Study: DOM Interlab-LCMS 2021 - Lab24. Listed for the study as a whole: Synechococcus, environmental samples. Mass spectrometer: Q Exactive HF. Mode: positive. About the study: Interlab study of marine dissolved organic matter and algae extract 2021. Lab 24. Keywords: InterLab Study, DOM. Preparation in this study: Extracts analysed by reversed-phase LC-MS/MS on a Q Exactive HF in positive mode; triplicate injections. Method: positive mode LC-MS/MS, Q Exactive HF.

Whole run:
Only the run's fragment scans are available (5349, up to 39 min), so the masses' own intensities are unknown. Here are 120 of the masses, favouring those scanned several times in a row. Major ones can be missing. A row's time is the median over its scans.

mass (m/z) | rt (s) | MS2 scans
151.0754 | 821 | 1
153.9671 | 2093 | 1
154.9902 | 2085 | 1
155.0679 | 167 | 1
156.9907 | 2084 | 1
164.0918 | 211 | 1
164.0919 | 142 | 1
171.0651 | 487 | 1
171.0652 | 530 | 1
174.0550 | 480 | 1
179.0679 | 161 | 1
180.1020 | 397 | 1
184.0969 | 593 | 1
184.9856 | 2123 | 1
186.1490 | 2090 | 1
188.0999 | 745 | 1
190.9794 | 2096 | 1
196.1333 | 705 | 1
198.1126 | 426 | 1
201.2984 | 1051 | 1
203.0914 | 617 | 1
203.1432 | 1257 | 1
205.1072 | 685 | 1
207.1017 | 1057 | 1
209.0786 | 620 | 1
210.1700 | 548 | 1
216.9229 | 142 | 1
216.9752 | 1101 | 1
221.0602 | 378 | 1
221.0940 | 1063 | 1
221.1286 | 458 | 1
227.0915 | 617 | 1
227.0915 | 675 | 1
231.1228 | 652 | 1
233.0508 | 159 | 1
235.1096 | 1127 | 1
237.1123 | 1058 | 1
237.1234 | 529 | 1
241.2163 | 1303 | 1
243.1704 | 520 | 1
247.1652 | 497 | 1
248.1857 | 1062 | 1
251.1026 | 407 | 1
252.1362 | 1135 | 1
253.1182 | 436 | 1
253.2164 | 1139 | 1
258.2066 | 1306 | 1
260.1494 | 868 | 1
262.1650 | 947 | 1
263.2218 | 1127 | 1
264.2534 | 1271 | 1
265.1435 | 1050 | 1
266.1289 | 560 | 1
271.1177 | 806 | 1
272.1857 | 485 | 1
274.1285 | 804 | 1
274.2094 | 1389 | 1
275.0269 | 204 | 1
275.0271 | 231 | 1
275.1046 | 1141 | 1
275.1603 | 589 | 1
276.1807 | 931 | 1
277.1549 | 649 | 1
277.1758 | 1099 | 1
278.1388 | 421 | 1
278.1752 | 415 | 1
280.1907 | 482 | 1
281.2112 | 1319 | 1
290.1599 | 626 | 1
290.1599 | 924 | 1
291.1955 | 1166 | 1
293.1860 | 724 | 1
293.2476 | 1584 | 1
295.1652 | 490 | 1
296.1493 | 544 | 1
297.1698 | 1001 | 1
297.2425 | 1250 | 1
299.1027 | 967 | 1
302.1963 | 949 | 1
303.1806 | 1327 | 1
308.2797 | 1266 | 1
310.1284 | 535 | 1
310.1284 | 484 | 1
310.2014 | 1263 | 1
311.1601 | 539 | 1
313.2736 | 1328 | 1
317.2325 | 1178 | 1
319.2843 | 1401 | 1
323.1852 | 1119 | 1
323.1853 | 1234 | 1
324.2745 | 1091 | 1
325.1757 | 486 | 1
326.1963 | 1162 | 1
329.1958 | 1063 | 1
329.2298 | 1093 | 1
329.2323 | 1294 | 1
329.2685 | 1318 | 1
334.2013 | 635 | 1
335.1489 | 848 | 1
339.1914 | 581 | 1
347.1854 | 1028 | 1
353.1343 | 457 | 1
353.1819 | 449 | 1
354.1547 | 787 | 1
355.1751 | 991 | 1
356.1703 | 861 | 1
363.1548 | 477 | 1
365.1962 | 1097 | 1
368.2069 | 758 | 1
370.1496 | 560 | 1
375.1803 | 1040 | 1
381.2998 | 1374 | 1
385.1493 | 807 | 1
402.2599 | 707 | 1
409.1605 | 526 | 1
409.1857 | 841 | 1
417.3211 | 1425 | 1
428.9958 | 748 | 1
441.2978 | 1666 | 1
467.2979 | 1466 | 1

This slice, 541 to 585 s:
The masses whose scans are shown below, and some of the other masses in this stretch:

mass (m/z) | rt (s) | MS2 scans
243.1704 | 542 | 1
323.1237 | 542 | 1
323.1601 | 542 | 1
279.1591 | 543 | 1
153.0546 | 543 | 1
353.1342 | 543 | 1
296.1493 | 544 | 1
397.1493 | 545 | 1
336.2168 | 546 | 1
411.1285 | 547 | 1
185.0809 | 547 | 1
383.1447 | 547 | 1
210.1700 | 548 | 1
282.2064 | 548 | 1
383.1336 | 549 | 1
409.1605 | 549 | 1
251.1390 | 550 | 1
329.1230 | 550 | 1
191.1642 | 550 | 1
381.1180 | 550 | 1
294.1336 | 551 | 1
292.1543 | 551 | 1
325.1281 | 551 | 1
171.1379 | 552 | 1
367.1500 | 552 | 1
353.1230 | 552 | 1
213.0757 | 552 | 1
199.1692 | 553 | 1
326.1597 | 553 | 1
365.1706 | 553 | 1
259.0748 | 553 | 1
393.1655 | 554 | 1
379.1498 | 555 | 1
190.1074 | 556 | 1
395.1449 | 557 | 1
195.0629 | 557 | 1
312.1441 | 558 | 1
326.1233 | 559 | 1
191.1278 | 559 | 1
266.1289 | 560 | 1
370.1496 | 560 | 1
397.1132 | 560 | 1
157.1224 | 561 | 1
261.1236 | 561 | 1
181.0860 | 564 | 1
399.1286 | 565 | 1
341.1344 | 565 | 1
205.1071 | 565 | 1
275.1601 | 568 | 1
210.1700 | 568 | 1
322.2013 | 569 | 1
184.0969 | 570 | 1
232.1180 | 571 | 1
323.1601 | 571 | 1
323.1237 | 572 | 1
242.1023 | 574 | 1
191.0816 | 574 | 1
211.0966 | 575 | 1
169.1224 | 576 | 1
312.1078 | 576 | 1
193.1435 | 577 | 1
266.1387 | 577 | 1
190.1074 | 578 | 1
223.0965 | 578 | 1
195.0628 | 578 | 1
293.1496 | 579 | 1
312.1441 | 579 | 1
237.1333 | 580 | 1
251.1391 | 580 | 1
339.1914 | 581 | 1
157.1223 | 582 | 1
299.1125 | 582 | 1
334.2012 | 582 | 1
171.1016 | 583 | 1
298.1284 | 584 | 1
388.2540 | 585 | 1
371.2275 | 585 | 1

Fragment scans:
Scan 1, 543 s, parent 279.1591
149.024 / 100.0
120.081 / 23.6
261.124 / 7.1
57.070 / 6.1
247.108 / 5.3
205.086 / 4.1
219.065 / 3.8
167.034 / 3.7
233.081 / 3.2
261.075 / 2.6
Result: By mass alone: 120.081 C8H10N+, 57.070 C4H9+. Commonly read as 120.081 (phenylalanine immonium), though other structures fit. Candidate ion formulas, none certain: C16H23O4+, score 0.34. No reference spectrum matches.

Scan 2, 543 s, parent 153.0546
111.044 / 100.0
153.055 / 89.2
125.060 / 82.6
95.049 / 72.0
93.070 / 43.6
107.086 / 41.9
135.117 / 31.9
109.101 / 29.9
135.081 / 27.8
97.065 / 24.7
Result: Ion C8H9O3+, likely [M+H]+ of C8H8O3; structure open. (p = 0.73).
Assigned peaks: 95.049: C6H7O+ (loss of C2H2O2); 97.065: C6H9O+ (loss of C2O2); 111.044: C6H7O2+ (loss of C2H2O); 125.060: C7H9O2+ (loss of CO); 153.055: C8H9O3+ precursor

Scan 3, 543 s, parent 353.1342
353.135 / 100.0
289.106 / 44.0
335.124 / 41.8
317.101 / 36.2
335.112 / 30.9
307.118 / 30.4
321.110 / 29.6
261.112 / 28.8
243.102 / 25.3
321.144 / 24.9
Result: Tentative composition C16H21N2O7+. This spectrum alone may not be enough to confirm it. (p = 0.69).
Assigned peaks: 243.102: C15H15O3+; 261.112: C15H17O4+ (loss of CH4N2O3); 335.124: C16H19N2O6+ (loss of H2O); 353.135: C16H21N2O7+ precursor

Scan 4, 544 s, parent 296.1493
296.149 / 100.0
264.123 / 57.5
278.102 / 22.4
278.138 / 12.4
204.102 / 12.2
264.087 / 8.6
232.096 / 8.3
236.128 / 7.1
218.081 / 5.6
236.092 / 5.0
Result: Ion C15H22NO5+, likely [M+H]+ of C15H21NO5; structure open. (p = 0.88).
Assigned peaks: 204.102: C12H14NO2+ (loss of C3H8O3); 218.081: C12H12NO3+; 232.096: C13H14NO3+; 236.092: C12H14NO4+ (loss of C3H8O); 236.128: C13H18NO3+ (loss of C2H4O2); 264.123: C14H18NO4+ (loss of CH4O); 278.138: C15H20NO4+ (loss of H2O); 296.149: C15H22NO5+ precursor

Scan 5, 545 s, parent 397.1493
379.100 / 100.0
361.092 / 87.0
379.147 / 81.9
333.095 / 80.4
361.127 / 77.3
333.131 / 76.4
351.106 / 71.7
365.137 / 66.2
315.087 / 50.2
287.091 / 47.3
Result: Tentative composition C19H25O9+. This spectrum alone may not be enough to confirm it. (p = 0.73).
Assigned peaks: 287.091: C16H15O5+; 315.087: C17H15O6+

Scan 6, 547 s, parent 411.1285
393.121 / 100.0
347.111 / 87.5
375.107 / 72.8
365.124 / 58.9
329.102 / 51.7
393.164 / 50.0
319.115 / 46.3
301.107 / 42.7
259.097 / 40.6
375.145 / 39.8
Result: Ion C19H23O10+, likely [M+H]+ of C19H22O10; structure open. (p = 0.88).
Assigned peaks: 259.097: C15H15O4+; 301.107: C17H17O5+; 329.102: C18H17O6+; 365.124: C18H21O8+ (loss of CH2O2); 375.107: C19H19O8+ (loss of 2 H2O)

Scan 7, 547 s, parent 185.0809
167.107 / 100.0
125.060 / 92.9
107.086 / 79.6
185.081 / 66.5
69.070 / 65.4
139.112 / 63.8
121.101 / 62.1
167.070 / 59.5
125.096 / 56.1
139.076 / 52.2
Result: Ion formula C9H13O4+; adduct and structure open. (p = 0.99).
Assigned peaks: 69.070: C5H9+; 107.086: C8H11+ (loss of CH2O4); 125.060: C7H9O2+ (loss of C2H4O2); 139.076: C8H11O2+ (loss of CH2O2); 167.070: C9H11O3+ (loss of H2O); 185.081: C9H13O4+ precursor

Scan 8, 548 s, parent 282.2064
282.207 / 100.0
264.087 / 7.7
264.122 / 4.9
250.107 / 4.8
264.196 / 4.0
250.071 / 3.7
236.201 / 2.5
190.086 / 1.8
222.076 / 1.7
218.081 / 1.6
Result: Tentative composition C16H28NO3+. This spectrum alone may not be enough to confirm it.

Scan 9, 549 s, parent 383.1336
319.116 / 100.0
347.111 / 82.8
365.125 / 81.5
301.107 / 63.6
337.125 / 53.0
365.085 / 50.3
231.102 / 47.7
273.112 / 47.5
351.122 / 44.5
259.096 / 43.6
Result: Ion C18H23O9+, likely [M+H]+ of C18H22O9; structure open. (p = 0.94).
Assigned peaks: 231.102: C14H15O3+; 259.096: C15H15O4+; 273.112: C16H17O4+; 301.107: C17H17O5+

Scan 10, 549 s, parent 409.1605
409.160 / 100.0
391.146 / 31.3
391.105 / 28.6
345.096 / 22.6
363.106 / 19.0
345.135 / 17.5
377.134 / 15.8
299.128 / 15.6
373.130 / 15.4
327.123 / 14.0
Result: Likely metal adduct ion. (p = 0.60)

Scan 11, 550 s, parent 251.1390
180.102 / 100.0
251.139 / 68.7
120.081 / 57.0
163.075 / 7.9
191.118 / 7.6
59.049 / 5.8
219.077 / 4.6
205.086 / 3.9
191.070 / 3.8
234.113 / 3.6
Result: [M+H]+ of C13H18N2O3; a weak lead is COC(=O)C(Cc1ccccc1)NC(=O)C(C)N or something close to it. (p = 0.62).
Assigned peaks: 59.049: C3H7O+; 120.081: C8H10N+; 163.075: C10H11O2+ (loss of C3H8N2O); 180.102: C10H14NO2+ (loss of C3H5NO); 191.118: C11H15N2O+ (loss of C2H4O2); 251.139: C13H19N2O3+ precursor

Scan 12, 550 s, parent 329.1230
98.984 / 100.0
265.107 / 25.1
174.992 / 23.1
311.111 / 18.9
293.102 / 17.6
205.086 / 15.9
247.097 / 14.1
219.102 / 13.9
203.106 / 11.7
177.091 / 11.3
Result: Ion C15H21O8+, likely [M+H]+ of C15H20O8; structure open.

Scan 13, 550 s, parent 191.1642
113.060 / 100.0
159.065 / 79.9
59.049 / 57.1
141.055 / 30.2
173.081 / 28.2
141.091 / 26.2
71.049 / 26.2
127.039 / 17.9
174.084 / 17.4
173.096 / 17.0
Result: By mass alone: 59.049 C3H7O+. Formula: undetermined. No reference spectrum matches.

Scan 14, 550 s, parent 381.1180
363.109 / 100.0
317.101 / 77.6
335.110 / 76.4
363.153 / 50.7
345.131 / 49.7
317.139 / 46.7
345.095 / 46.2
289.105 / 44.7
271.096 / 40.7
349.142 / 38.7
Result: Ion C18H21O9+, likely [M+H]+ of C18H20O9; structure open. (p = 0.87).
Assigned peaks: 271.096: C16H15O4+

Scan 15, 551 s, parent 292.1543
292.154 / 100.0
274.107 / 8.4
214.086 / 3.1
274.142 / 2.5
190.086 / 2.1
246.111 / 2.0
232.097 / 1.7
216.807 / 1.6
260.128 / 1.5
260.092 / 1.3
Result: Ion formula C16H22NO4+; adduct and structure open.

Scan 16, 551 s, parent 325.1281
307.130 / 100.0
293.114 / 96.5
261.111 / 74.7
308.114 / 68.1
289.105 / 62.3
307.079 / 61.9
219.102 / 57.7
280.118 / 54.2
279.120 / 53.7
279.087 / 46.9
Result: Ion C16H21O7+, likely [M+H]+ of C16H20O7; structure open. (p = 0.83).
Assigned peaks: 219.102: C13H15O3+; 279.087: C14H15O6+ (loss of C2H6O)

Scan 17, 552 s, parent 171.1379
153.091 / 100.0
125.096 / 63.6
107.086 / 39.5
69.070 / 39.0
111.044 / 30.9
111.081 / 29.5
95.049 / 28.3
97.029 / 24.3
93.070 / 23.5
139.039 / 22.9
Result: Ion C10H19O2+, likely [M+H]+ of C10H18O2; structure open. (p = 0.98).
Assigned peaks: 69.070: C5H9+; 93.070: C7H9+; 107.086: C8H11+; 111.081: C7H11O+ (loss of C3H8O); 125.096: C8H13O+ (loss of C2H6O)

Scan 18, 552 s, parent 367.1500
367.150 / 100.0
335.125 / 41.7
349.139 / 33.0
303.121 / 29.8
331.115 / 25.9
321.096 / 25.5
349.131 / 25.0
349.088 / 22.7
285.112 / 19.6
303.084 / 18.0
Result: Tentative composition C17H23N2O7+. Another ion of the same compound would help confirm this. (p = 0.73).
Assigned peaks: 321.096: C16H17O7+ (loss of CH6N2); 349.139: C17H21N2O6+ (loss of H2O); 367.150: C17H23N2O7+ precursor

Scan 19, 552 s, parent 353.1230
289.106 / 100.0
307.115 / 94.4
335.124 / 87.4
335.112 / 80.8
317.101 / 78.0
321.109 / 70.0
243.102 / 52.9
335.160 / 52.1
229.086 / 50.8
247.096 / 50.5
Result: Ion C17H21O8+, likely [M+H]+ of C17H20O8; structure open.

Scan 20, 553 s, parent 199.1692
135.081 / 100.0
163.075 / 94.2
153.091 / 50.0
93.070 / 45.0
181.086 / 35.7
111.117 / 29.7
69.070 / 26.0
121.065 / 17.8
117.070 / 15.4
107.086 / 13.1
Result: Ion C12H23O2+, likely [M+H]+ of C12H22O2; structure open. Much of the strong signal is not assigned to this ion.

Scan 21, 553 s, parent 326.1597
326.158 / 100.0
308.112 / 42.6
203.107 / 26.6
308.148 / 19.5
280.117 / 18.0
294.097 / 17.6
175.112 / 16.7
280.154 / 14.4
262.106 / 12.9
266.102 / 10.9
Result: Ion formula C16H24NO6+; adduct and structure open. A better scan would help confirm this.

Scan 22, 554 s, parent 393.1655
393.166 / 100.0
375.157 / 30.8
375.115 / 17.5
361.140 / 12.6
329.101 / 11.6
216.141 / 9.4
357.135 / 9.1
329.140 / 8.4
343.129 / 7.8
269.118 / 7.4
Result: Mass differences fit CH4O to 361.140. Formula: undetermined. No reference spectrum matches.

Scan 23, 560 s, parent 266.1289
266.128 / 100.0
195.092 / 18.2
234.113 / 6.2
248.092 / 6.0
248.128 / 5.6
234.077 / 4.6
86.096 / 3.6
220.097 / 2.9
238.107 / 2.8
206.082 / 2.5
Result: By mass alone: 86.096 C5H12N+. Commonly read as 86.096 (leucine or isoleucine immonium), though other structures fit. Formula: undetermined. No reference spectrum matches.

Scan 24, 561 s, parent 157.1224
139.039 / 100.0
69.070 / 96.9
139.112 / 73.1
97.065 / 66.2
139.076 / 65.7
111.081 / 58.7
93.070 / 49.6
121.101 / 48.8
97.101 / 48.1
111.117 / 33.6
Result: Ion C9H17O2+, likely [M+H]+ of C9H16O2; structure open. (p = 0.95).
Assigned peaks: 69.070: C5H9+ (loss of C4H8O2); 93.070: C7H9+; 97.065: C6H9O+ (loss of C3H8O); 97.101: C7H13+ (loss of C2H4O2); 111.081: C7H11O+ (loss of C2H6O); 111.117: C8H15+ (loss of CH2O2); 121.101: C9H13+ (loss of 2 H2O); 139.112: C9H15O+ (loss of H2O)

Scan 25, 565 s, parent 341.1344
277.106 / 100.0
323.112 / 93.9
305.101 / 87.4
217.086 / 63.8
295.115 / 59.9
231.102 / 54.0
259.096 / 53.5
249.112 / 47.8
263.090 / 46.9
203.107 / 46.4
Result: Formula: undetermined. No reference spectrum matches.

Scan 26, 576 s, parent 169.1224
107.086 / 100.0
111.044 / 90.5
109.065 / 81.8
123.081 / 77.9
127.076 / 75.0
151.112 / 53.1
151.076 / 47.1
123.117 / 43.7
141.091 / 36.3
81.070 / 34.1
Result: Ion formula C10H17O2+; adduct and structure open. (p = 1.00).
Assigned peaks: 81.070: C6H9+ (loss of C4H8O2); 107.086: C8H11+ (loss of C2H6O2); 109.065: C7H9O+ (loss of C3H8O); 111.044: C6H7O2+ (loss of C4H10); 123.081: C8H11O+ (loss of C2H6O); 123.117: C9H15+ (loss of CH2O2); 127.076: C7H11O2+ (loss of C3H6); 141.091: C8H13O2+ (loss of C2H4); 151.112: C10H15O+ (loss of H2O)

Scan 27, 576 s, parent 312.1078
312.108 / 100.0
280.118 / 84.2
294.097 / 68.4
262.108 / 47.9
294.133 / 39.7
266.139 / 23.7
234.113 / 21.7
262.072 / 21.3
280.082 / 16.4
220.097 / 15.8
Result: Ion formula C14H18NO7+; adduct and structure open. (p = 0.99).
Assigned peaks: 220.097: C12H14NO3+ (loss of C2H4O4); 234.113: C13H16NO3+ (loss of CH2O4); 262.072: C13H12NO5+; 280.082: C13H14NO6+ (loss of CH4O); 294.097: C14H16NO6+ (loss of H2O); 312.108: C14H18NO7+ precursor

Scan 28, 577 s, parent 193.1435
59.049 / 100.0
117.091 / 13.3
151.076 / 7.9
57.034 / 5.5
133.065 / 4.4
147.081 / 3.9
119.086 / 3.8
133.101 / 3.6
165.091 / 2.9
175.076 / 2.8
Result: Ion C9H21O4+, likely [M+H]+ of C9H20O4; structure open. (p = 0.97).
Assigned peaks: 57.034: C3H5O+; 59.049: C3H7O+; 117.091: C6H13O2+ (loss of C3H8O2)
Chance of each structure for C9H20O4 [M+H]+: 2-[2-(2-hydroxypropoxy)propoxy]propan-1-ol, CC(O)COC(C)COC(C)CO, p=18%; 3-[3-(3-hydroxypropoxy)propoxy]propan-1-ol, OCCCOCCCOCCCO, p=7%; other, p=75%

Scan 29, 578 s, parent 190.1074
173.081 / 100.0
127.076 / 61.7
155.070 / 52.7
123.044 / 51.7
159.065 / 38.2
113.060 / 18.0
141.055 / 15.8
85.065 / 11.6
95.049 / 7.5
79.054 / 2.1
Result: Ion formula C8H16NO4+; adduct and structure open. (p = 1.00).
Assigned peaks: 85.065: C5H9O+; 95.049: C6H7O+; 113.060: C6H9O2+ (loss of C2H7NO2); 123.044: C7H7O2+; 127.076: C7H11O2+ (loss of CH5NO2); 141.055: C7H9O3+; 155.070: C8H11O3+ (loss of H2O + NH3); 159.065: C7H11O4+ (loss of CH5N); 173.081: C8H13O4+ (loss of NH3)

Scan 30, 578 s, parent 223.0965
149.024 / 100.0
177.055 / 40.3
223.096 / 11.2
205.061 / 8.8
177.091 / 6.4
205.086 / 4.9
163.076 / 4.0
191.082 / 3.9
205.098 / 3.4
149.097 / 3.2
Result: Ion C12H15O4+, likely [M+H]+ of C12H14O4; structure open. (p = 0.98).
Assigned peaks: 149.024: C8H5O3+ (loss of C4H10O); 177.055: C10H9O3+ (loss of C2H6O); 177.091: C11H13O2+ (loss of CH2O2); 205.086: C12H13O3+ (loss of H2O); 223.096: C12H15O4+ precursor
Chance of each structure for C12H14O4 [M+H]+: Diethyl phthalate, CCOC(=O)c1ccccc1C(=O)OCC, p=18%; other, p=82%

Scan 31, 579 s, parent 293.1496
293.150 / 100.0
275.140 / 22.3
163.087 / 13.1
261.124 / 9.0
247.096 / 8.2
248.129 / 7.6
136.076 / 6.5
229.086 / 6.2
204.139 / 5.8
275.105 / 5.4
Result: Tentative composition C15H21N2O4+. (p = 0.74).
Assigned peaks: 136.076: C8H10NO+; 163.087: C9H11N2O+; 204.139: C13H18NO+ (loss of C2H3NO3); 229.086: C14H13O3+; 247.096: C14H15O4+ (loss of CH6N2); 248.129: C14H18NO3+ (loss of CH3NO); 261.124: C14H17N2O3+ (loss of CH4O); 275.140: C15H19N2O3+ (loss of H2O); 293.150: C15H21N2O4+ precursor
Chance of each structure for C15H20N2O4 [M+H]+: Bripiodionen, CC(C)C1OC(=C2C(=O)C(CC(N)=O)N=C2O)C=CC1C, p=19%; Epiderstatin, CC1CC(C)C(O)=NC1=CC(=O)CC1CC(=O)N=C(O)C1, p=12%; other, p=69%

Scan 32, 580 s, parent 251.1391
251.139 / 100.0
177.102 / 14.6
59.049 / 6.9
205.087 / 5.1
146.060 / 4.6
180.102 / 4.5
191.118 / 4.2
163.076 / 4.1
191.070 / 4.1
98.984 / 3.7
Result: Tentative composition C13H19N2O3+. (p = 0.84).
Assigned peaks: 59.049: C3H7O+; 146.060: C9H8NO+; 163.076: C10H11O2+ (loss of C3H8N2O); 177.102: C10H13N2O+ (loss of C3H6O2); 180.102: C10H14NO2+ (loss of C3H5NO); 191.070: C11H11O3+ (loss of C2H8N2); 191.118: C11H15N2O+ (loss of C2H4O2); 205.087: C12H13O3+ (loss of CH6N2); 251.139: C13H19N2O3+ precursor

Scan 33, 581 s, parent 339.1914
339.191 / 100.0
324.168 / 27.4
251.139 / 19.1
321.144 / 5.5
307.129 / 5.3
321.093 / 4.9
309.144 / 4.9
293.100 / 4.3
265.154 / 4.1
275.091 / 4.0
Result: Candidate ion formulas, none certain: C17H27N2O5+, score 0.24. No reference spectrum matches.

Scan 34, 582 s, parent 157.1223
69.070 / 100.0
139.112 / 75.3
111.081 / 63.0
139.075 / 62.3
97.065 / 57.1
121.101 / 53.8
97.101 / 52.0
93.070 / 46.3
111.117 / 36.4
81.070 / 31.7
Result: Ion C9H17O2+, likely [M+H]+ of C9H16O2; structure open. (p = 0.94). Class: Lactones.
Assigned peaks: 69.070: C5H9+ (loss of C4H8O2); 81.070: C6H9+ (loss of C3H8O2); 93.070: C7H9+; 97.065: C6H9O+ (loss of C3H8O); 97.101: C7H13+ (loss of C2H4O2); 111.081: C7H11O+ (loss of C2H6O); 111.117: C8H15+ (loss of CH2O2); 121.101: C9H13+ (loss of 2 H2O); 139.112: C9H15O+ (loss of H2O)
Chance of each structure for C9H16O2 [M+H]+: Hept-trans-2-en-1-yl acetate, CCCCC=CCOC(C)=O, p=3%; hex-2-en-1-yl propanoate, CCCC=CCOC(=O)CC, p=3%; Delta-nonalactone, CCCCC1CCCC(=O)O1, p=3%; Allyl hexanoate, C=CCOC(=O)CCCCC, p=3%; other, p=88%

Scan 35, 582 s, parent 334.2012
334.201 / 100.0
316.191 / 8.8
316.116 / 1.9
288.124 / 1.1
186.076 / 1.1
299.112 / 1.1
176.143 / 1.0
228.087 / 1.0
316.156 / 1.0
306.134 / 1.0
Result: Ion C19H28NO4+, likely [M+H]+ of C19H27NO4; structure open. (p = 0.85).
Assigned peaks: 176.143: C12H18N+; 186.076: C8H12NO4+; 316.191: C19H26NO3+ (loss of H2O); 334.201: C19H28NO4+ precursor
Chance of each structure for C19H27NO4 [M+H]+: Drotebanol, COc1ccc2c(c1OC)C13CCN(C)C(C2)C1(O)CCC(O)C3, p=46%; other, p=54%

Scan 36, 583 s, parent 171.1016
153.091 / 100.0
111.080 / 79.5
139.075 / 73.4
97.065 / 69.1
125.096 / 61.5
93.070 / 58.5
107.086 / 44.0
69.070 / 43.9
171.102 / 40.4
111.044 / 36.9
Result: Ion C9H15O3+, likely [M+H]+ of C9H14O3; structure open. (p = 0.86).
Assigned peaks: 69.070: C5H9+; 93.070: C7H9+ (loss of C2H6O3); 97.065: C6H9O+ (loss of C3H6O2); 107.086: C8H11+ (loss of CH2O2 + H2O); 111.044: C6H7O2+ (loss of C3H8O); 111.080: C7H11O+ (loss of C2H4O2); 125.096: C8H13O+ (loss of CH2O2); 139.075: C8H11O2+ (loss of CH4O); 153.091: C9H13O2+ (loss of H2O); 171.102: C9H15O3+ precursor

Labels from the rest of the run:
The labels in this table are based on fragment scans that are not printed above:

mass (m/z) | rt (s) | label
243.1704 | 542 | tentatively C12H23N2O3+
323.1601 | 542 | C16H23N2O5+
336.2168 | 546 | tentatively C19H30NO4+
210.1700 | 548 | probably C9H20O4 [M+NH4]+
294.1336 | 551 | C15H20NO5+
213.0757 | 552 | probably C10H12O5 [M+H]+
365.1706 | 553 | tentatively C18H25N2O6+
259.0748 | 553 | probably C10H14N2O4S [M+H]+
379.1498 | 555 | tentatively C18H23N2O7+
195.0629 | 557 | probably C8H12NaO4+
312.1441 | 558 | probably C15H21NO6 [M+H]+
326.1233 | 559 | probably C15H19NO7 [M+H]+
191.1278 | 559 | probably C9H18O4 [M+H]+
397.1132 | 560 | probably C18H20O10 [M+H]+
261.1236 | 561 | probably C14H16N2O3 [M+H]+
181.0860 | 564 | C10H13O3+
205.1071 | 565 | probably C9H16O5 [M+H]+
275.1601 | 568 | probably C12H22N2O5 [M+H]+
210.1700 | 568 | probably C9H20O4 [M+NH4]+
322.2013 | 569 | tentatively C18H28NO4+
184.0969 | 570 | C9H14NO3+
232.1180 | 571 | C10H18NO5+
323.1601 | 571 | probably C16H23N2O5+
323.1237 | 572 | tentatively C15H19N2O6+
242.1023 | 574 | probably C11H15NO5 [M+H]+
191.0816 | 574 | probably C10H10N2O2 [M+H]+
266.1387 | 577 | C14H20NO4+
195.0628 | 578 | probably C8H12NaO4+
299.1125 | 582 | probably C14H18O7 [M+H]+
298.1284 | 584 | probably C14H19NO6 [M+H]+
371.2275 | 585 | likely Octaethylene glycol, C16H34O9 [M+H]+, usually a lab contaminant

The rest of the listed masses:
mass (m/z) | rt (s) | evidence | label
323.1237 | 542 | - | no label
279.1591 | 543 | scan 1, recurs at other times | no label (perhaps background, or a peak's tail)
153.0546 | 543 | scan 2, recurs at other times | probably C8H8O3 [M+H]+ (perhaps background, or a peak's tail)
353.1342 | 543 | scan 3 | tentatively C16H21N2O7+
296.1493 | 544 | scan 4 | probably C15H21NO5 [M+H]+
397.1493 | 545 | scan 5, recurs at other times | tentatively C19H25O9+ (perhaps background, or a peak's tail)
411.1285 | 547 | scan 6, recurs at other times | probably C19H22O10 [M+H]+ (perhaps background, or a peak's tail)
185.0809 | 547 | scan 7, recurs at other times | C9H13O4+ (perhaps background, or a peak's tail)
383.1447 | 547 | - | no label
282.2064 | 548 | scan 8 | tentatively C16H28NO3+
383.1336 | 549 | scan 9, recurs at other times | probably C18H22O9 [M+H]+ (perhaps background, or a peak's tail)
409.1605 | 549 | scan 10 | probably a metal adduct ion
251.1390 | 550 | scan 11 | tentatively COC(=O)C(Cc1ccccc1)NC(=O)C(C)N or an isomer, C13H18N2O3 [M+H]+
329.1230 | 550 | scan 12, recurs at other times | probably C15H20O8 [M+H]+ (perhaps background, or a peak's tail)
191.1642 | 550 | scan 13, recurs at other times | no label (perhaps background, or a peak's tail)
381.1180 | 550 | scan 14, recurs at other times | probably C18H20O9 [M+H]+ (perhaps background, or a peak's tail)
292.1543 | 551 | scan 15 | probably C16H22NO4+
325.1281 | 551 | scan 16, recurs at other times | probably C16H20O7 [M+H]+ (perhaps background, or a peak's tail)
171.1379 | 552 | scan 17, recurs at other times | probably C10H18O2 [M+H]+ (perhaps background, or a peak's tail)
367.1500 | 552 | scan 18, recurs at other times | tentatively C17H23N2O7+ (perhaps background, or a peak's tail)
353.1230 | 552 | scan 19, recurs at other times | probably C17H20O8 [M+H]+ (perhaps background, or a peak's tail)
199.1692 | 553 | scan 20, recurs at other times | probably C12H22O2 [M+H]+ (the spectrum may be mixed) (perhaps background, or a peak's tail)
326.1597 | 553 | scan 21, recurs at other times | probably C16H24NO6+ (perhaps background, or a peak's tail)
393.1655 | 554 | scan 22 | no label
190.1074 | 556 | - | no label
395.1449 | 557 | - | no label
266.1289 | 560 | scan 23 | no label
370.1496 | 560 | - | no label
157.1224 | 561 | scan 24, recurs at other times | probably C9H16O2 [M+H]+ (perhaps background, or a peak's tail)
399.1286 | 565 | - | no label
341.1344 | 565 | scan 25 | no label
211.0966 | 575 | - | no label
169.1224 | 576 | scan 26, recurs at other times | C10H17O2+ (perhaps background, or a peak's tail)
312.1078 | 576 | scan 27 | C14H18NO7+
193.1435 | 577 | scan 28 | probably C9H20O4 [M+H]+
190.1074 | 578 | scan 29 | C8H16NO4+
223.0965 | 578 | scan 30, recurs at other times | probably C12H14O4 [M+H]+ (perhaps background, or a peak's tail)
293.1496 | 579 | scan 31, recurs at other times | tentatively C15H21N2O4+ (perhaps background, or a peak's tail)
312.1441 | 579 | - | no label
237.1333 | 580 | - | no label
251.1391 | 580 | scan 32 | tentatively C13H19N2O3+
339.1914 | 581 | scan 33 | no label
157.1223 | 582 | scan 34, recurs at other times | probably C9H16O2 [M+H]+ (perhaps background, or a peak's tail)
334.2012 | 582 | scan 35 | probably C19H27NO4 [M+H]+
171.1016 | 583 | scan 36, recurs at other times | probably C9H14O3 [M+H]+ (perhaps background, or a peak's tail)
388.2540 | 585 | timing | probably [M+NH4]+ of the molecule that gives 371.2275 (likely Octaethylene glycol), usually a lab contaminant

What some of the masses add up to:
- At 585 s, 2 masses probably come from one molecule, likely Octaethylene glycol (C16H34O9), usually a lab contaminant: 371.2275 [M+H]+ and 388.2540 [M+NH4]+.